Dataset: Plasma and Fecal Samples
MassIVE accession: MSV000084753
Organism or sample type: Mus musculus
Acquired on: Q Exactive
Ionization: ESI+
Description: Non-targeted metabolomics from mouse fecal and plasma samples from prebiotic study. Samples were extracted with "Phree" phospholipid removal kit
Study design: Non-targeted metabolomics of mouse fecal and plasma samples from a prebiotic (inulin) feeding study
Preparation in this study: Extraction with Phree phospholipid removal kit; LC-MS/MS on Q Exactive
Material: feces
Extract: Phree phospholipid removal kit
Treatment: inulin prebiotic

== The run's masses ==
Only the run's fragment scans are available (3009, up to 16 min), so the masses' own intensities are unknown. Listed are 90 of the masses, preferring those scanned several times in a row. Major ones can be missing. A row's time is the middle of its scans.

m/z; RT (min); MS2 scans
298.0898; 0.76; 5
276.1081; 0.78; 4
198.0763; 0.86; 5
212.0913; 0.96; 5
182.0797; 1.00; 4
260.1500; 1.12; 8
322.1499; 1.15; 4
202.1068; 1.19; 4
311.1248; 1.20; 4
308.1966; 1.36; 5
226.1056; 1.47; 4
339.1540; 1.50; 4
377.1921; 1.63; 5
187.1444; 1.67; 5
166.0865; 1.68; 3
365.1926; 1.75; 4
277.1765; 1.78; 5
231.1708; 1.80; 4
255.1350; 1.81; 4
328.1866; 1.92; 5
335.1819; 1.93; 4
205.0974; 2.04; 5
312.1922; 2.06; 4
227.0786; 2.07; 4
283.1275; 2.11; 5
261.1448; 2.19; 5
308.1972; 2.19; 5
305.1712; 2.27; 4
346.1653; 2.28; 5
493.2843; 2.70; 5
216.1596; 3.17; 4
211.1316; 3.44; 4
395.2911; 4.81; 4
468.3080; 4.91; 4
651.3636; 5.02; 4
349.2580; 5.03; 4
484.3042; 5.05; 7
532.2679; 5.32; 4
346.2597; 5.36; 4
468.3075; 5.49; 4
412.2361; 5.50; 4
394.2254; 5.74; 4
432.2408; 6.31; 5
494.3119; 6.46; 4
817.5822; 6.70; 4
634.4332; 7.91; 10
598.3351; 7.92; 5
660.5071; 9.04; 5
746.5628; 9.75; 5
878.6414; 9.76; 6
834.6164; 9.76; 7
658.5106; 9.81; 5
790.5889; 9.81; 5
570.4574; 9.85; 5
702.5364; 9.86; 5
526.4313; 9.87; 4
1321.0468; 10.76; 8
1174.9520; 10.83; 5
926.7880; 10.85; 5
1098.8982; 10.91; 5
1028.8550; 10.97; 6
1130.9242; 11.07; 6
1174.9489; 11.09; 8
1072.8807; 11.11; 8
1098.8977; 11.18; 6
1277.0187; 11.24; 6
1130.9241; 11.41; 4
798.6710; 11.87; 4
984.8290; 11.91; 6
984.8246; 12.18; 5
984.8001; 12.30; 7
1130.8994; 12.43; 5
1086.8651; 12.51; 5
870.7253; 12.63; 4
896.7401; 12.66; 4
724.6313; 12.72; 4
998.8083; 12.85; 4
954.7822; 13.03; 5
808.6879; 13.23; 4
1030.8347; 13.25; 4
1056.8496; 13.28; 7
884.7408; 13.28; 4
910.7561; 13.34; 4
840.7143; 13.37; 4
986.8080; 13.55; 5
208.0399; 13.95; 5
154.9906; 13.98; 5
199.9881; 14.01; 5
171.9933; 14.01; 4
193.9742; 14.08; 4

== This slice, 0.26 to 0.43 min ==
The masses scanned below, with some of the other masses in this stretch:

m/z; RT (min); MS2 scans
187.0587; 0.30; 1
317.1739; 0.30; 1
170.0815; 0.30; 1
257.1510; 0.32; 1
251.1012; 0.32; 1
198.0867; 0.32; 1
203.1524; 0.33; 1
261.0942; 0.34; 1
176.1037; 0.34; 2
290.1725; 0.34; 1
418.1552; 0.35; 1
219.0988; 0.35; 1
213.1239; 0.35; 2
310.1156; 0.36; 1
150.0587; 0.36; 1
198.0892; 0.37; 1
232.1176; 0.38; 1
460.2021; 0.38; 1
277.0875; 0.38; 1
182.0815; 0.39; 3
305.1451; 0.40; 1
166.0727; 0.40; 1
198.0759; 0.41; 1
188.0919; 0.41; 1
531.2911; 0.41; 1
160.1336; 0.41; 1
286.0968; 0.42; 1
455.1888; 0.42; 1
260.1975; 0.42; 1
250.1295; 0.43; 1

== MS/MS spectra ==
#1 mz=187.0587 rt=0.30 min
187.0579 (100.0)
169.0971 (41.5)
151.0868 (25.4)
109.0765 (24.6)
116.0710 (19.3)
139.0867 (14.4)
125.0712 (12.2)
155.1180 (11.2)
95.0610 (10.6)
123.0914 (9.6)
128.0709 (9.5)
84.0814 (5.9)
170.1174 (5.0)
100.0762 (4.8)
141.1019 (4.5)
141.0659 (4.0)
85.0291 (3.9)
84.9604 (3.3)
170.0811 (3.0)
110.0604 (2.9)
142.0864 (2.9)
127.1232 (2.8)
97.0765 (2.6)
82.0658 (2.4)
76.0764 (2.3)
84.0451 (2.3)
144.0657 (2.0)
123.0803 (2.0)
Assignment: Reads as inorganic or metal-containing ion. This scan alone may not settle the call. Confidence 0.57.

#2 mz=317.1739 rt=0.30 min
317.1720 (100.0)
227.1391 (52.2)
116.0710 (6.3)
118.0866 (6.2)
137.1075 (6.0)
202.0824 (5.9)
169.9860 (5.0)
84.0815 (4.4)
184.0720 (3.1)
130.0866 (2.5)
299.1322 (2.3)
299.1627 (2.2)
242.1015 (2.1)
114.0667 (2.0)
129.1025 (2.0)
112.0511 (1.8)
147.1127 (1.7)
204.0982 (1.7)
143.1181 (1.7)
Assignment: By mass alone: 137.1075 C8H13N2+, 118.0866 C5H12NO2+, 116.0710 C5H10NO2+, 84.0815 C5H10N+.

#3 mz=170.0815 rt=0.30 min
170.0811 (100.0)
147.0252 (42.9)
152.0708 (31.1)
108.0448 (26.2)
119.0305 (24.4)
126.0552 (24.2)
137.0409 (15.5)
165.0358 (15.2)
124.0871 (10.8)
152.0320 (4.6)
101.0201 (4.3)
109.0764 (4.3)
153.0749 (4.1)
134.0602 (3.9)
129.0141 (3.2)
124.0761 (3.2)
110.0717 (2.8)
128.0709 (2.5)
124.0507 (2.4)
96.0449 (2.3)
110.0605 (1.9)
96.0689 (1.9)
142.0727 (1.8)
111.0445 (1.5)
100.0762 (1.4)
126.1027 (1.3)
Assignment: Ion formula C8H12NO3+; adduct and structure open. This scan alone may not settle the call.

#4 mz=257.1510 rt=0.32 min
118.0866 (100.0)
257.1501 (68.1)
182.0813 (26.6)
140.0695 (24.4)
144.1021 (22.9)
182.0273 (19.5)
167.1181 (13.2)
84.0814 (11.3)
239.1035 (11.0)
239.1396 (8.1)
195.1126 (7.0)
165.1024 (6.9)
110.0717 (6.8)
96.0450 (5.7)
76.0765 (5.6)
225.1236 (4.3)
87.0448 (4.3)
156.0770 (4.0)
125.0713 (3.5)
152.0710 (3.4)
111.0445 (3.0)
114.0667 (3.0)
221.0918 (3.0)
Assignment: By mass alone: 144.1021 C7H14NO2+, 118.0866 C5H12NO2+, 96.0450 C5H6NO+, 84.0814 C5H10N+, 76.0765 C3H10NO+.

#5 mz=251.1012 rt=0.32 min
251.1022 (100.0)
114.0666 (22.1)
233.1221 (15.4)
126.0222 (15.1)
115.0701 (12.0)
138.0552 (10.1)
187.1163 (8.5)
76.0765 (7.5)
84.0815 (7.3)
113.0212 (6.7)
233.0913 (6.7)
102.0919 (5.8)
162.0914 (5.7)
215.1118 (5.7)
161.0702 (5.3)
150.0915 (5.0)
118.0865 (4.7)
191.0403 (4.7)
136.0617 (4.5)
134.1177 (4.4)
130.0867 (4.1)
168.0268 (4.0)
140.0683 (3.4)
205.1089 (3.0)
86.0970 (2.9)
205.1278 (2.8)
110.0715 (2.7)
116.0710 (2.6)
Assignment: Mass differences fit H2O to 233.0913. By mass alone: 150.0915 C9H12NO+, 138.0552 C7H8NO2+, 130.0867 C6H12NO2+, 118.0865 C5H12NO2+, 110.0715 C5H8N3+, 102.0919 C5H12NO+, 86.0970 C5H12N+, 84.0815 C5H10N+, 76.0765 C3H10NO+. Often a marker: 84.0815 (lysine or pipecolate immonium); isomers are possible.

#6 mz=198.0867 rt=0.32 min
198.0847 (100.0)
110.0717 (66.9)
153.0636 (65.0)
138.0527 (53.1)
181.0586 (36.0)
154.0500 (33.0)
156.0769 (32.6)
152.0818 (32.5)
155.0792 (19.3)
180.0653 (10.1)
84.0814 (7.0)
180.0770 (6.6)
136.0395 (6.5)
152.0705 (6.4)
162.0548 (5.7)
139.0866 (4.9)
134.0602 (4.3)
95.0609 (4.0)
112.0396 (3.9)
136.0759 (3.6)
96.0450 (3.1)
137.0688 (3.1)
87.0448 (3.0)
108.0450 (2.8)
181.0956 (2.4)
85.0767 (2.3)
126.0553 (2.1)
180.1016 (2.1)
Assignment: Mass differences fit C2H2O to 156.0769, CH2O2 to 152.0818. By mass alone: 156.0769 C6H10N3O2+, 152.0818 C7H10N3O+, 112.0396 C5H6NO2+, 95.0609 C5H7N2+, 84.0814 C5H10N+.

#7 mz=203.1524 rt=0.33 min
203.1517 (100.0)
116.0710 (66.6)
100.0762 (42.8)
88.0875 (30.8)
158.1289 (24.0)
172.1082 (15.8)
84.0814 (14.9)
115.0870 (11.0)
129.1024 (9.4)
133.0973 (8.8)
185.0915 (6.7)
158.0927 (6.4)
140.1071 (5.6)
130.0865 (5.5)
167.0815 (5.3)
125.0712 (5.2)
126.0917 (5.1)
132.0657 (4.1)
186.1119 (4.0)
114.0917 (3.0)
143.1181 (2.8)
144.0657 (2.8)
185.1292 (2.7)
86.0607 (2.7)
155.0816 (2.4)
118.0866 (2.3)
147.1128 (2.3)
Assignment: By mass alone: 158.1289 C7H16N3O+, 158.0927 C6H12N3O2+, 133.0973 C5H13N2O2+, 132.0657 C5H10NO3+, 130.0865 C6H12NO2+, 129.1024 C6H13N2O+, 126.0917 C7H12NO+, 116.0710 C5H10NO2+, 115.0870 C5H11N2O+, 100.0762 C5H10NO+, 88.0875 C3H10N3+, 84.0814 C5H10N+. Often a marker: 84.0814 (lysine or pipecolate immonium); isomers are possible.

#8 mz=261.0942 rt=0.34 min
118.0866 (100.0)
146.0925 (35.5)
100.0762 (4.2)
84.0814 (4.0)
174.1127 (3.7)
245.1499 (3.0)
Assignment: By mass alone: 146.0925 C5H12N3O2+, 118.0866 C5H12NO2+. Ranked ion formulas (unconfirmed): C7H13N6O5+, score 0.10.

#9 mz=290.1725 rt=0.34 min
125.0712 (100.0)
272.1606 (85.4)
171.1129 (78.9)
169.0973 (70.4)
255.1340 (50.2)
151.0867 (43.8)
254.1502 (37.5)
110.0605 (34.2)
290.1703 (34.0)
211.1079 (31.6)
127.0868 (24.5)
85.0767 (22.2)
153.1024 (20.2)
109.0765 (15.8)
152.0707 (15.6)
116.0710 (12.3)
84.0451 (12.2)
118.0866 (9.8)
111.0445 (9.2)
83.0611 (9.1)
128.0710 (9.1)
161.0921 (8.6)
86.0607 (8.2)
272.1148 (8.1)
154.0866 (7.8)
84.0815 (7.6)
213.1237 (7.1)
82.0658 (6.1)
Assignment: Ranked ion formulas (unconfirmed): C12H24N3O5+, score 0.56. If right, neutral C12H23N3O5, [M+H]+. Assuming C12H24N3O5+: assigned ions: 272.1606 C12H22N3O4+, 255.1340 C12H19N2O4+, 254.1502 C12H20N3O3+, 213.1237 C10H17N2O3+, 211.1079 C10H15N2O3+, 171.1129 C8H15N2O2+, 169.0973 C8H13N2O2+, 161.0921 C6H13N2O3+, 154.0866 C8H12NO2+, 153.1024 C8H13N2O+, 152.0707 C8H10NO2+, 151.0867 C8H11N2O+, 128.0710 C6H10NO2+, 127.0868 C6H11N2O+, 125.0712 C6H9N2O+, 118.0866 C5H12NO2+, 116.0710 C5H10NO2+, 111.0445 C6H7O2+, 110.0605 C6H8NO+, 109.0765 C6H9N2+, 86.0607 C4H8NO+, 85.0767 C4H9N2+, 84.0815 C5H10N+, 84.0451 C4H6NO+, 83.0611 C4H7N2+, 82.0658 C5H8N+.

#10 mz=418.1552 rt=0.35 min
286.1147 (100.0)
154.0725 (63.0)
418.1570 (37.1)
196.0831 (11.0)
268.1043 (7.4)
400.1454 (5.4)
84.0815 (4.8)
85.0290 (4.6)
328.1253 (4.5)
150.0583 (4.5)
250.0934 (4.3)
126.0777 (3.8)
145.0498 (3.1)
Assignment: Ion C15H24N5O9+, likely [M+H]+ of C15H23N5O9; structure open. Confidence 0.78.
Annotated peaks:
84.0815 C5H10N+
85.0290 C4H5O2+
154.0725 C5H8N5O+
196.0831 C7H10N5O2+
286.1147 C10H16N5O5+
328.1253 C12H18N5O6+ (C3H6O3 lost)
400.1454 C15H22N5O8+ (H2O lost)
418.1570 precursor

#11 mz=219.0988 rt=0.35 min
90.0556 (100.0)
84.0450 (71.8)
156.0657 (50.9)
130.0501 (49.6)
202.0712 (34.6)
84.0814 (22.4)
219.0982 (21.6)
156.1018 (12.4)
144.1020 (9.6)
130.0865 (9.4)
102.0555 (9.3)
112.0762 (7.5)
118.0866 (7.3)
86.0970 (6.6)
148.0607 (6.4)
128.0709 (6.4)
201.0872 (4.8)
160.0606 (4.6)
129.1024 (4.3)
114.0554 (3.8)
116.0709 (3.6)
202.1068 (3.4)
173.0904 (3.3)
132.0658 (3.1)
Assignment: Ion C8H15N2O5+, likely [M+H]+ of C8H14N2O5; structure open. Confidence 0.96.
Annotated peaks:
84.0450 C4H6NO+
84.0814 C5H10N+
86.0970 C5H12N+
90.0556 C3H8NO2+
102.0555 C4H8NO2+
112.0762 C6H10NO+
118.0866 C5H12NO2+
128.0709 C6H10NO2+ (C2H5NO3 lost)
129.1024 C6H13N2O+ (C2H2O4 lost)
130.0501 C5H8NO3+ (C3H7NO2 lost)
130.0865 C6H12NO2+ (C2H3NO3 lost)
144.1020 C7H14NO2+ (CHNO3 lost)
148.0607 C5H10NO4+ (C3H5NO lost)
156.0657 C7H10NO3+ (CH5NO2 lost)
160.0606 C6H10NO4+ (C2H5NO lost)
201.0872 C8H13N2O4+ (H2O lost)
202.0712 C8H12NO5+ (NH3 lost)
219.0982 precursor
Candidates for C8H14N2O5 [M+H]+, with the chance of each:
CC(NC(=O)CCC(N)C(=O)O)C(=O)O: 0.19
none of these: 0.81

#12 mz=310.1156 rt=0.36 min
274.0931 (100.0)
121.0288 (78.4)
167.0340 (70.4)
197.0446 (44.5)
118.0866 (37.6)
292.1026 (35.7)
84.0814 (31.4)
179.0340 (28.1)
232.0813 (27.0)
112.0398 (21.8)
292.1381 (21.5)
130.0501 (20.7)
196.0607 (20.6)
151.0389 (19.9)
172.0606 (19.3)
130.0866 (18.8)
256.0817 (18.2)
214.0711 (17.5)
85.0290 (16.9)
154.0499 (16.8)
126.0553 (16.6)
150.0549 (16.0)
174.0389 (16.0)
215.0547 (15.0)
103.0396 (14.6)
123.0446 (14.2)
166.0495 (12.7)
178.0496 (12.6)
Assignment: By mass alone: 130.0866 C6H12NO2+, 130.0501 C5H8NO3+, 126.0553 C6H8NO2+, 123.0446 C7H7O2+, 118.0866 C5H12NO2+, 112.0398 C5H6NO2+, 103.0396 C4H7O3+, 85.0290 C4H5O2+, 84.0814 C5H10N+. Often a marker: 84.0814 (lysine or pipecolate immonium); isomers are possible.

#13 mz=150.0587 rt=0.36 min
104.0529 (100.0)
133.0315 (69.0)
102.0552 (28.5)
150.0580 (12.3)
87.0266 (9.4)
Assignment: Ion formula C5H12NO2S+; adduct and structure open. Confidence 1.00.
Annotated peaks:
87.0266 C4H7S+ (CH5NO2 lost)
102.0552 C4H8NO2+ (CH4S lost)
104.0529 C4H10NS+ (CH2O2 lost)
133.0315 C5H9O2S+ (NH3 lost)
150.0580 precursor

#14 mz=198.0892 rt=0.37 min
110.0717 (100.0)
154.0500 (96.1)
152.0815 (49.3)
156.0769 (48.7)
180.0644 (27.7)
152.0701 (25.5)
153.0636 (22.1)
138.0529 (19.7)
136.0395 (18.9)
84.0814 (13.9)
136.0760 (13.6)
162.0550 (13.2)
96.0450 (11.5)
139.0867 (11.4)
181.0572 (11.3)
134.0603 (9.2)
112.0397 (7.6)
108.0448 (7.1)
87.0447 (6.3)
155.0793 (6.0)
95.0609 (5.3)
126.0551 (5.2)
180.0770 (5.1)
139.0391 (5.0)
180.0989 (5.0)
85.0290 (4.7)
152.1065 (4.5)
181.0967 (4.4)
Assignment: Ion formula C8H17KNO2+; adduct and structure open. Another ion of the same compound would help confirm this.

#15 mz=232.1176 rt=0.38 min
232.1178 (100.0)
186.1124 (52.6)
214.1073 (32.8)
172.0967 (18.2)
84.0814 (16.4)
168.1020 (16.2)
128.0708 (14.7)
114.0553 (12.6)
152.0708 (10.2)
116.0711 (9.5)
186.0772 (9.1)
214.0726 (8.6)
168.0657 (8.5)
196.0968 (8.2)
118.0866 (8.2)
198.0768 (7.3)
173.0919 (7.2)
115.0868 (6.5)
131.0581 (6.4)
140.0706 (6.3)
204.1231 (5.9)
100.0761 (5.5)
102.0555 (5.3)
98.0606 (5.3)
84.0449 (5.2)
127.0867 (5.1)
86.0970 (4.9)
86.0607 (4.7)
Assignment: Ion formula C10H18NO5+; adduct and structure open. Confidence 0.99. Class: Carboxylic acids and derivatives.
Annotated peaks:
84.0449 C4H6NO+
84.0814 C5H10N+
86.0607 C4H8NO+
86.0970 C5H12N+
98.0606 C5H8NO+
100.0761 C5H10NO+
102.0555 C4H8NO2+
114.0553 C5H8NO2+
116.0711 C5H10NO2+
118.0866 C5H12NO2+
128.0708 C6H10NO2+
140.0706 C7H10NO2+ (C3H8O3 lost)
152.0708 C8H10NO2+
168.0657 C8H10NO3+
168.1020 C9H14NO2+ (CH2O2 + H2O lost)
172.0967 C8H14NO3+ (C2H4O2 lost)
186.0772 C8H12NO4+ (C2H6O lost)
186.1124 C9H16NO3+ (CH2O2 lost)
196.0968 C10H14NO3+ (2 H2O lost)
198.0768 C9H12NO4+
204.1231 C9H18NO4+ (CO lost)
214.1073 C10H16NO4+ (H2O lost)
232.1178 precursor

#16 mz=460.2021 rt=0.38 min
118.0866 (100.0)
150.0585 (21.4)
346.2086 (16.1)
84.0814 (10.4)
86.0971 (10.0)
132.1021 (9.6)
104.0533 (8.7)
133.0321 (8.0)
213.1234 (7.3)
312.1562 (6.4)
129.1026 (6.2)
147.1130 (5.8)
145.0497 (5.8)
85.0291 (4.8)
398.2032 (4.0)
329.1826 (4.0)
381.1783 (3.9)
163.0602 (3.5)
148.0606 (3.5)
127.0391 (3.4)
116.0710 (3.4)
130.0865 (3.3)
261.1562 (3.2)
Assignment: Ion formula probably C17H34NO13+. Confidence 0.56.
Annotated peaks:
85.0291 C4H5O2+
145.0497 C6H9O4+
398.2032 C16H32NO10+ (CH2O3 lost)

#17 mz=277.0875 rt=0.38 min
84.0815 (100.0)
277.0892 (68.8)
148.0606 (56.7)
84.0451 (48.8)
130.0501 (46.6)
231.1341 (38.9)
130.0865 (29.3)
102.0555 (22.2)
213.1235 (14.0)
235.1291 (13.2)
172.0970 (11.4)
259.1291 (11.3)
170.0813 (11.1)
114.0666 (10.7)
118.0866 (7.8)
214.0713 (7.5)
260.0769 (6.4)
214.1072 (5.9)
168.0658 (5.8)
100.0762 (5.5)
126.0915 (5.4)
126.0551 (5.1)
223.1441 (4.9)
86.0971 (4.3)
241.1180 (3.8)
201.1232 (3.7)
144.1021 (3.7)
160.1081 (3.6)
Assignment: By mass alone: 130.0865 C6H12NO2+, 130.0501 C5H8NO3+, 118.0866 C5H12NO2+, 102.0555 C4H8NO2+, 100.0762 C5H10NO+, 84.0815 C5H10N+, 84.0451 C4H6NO+. Often a marker: 84.0815 (lysine or pipecolate immonium), 84.0451 (glutamate or glutamine fragment); isomers are possible.

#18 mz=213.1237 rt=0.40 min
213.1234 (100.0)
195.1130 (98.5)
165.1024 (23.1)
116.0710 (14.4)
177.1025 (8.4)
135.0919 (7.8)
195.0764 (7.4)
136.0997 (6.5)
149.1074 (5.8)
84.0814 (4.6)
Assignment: Ion C10H17N2O3+, likely [M+H]+ of C10H16N2O3; structure open. This scan alone may not settle the call. Confidence 0.90.
Annotated peaks:
84.0814 C5H10N+
116.0710 C5H10NO2+ (C5H7NO lost)
135.0919 C8H11N2+ (C2H6O3 lost)
149.1074 C9H13N2+ (CH2O2 + H2O lost)
165.1024 C9H13N2O+ (CH4O2 lost)
177.1025 C10H13N2O+ (2 H2O lost)
195.1130 C10H15N2O2+ (H2O lost)
213.1234 precursor

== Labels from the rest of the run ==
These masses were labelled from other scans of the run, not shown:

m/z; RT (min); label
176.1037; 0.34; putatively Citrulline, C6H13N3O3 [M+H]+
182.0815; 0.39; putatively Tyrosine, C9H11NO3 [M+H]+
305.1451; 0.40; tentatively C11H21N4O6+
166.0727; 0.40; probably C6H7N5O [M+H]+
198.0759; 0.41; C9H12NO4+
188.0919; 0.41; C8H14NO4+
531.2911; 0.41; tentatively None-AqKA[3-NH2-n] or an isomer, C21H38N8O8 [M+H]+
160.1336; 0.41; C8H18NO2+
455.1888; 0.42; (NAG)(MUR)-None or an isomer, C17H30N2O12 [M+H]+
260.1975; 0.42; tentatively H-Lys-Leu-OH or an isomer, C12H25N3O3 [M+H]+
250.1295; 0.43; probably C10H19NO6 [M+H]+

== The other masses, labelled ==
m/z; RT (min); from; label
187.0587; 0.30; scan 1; probably an inorganic or metal-containing ion
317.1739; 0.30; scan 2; unassigned
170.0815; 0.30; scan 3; probably C8H12NO3+
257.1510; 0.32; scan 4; unassigned
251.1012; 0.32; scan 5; unassigned
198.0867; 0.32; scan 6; unassigned
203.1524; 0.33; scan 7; unassigned
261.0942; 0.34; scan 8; unassigned
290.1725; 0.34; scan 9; unassigned
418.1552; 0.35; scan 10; probably C15H23N5O9 [M+H]+
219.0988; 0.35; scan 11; probably C8H14N2O5 [M+H]+
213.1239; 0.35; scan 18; probably C10H16N2O3 [M+H]+
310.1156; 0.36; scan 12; unassigned
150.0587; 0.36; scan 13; C5H12NO2S+
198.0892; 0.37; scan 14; probably C8H17KNO2+
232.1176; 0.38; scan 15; C10H18NO5+
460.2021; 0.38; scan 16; tentatively C17H34NO13+
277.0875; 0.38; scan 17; unassigned
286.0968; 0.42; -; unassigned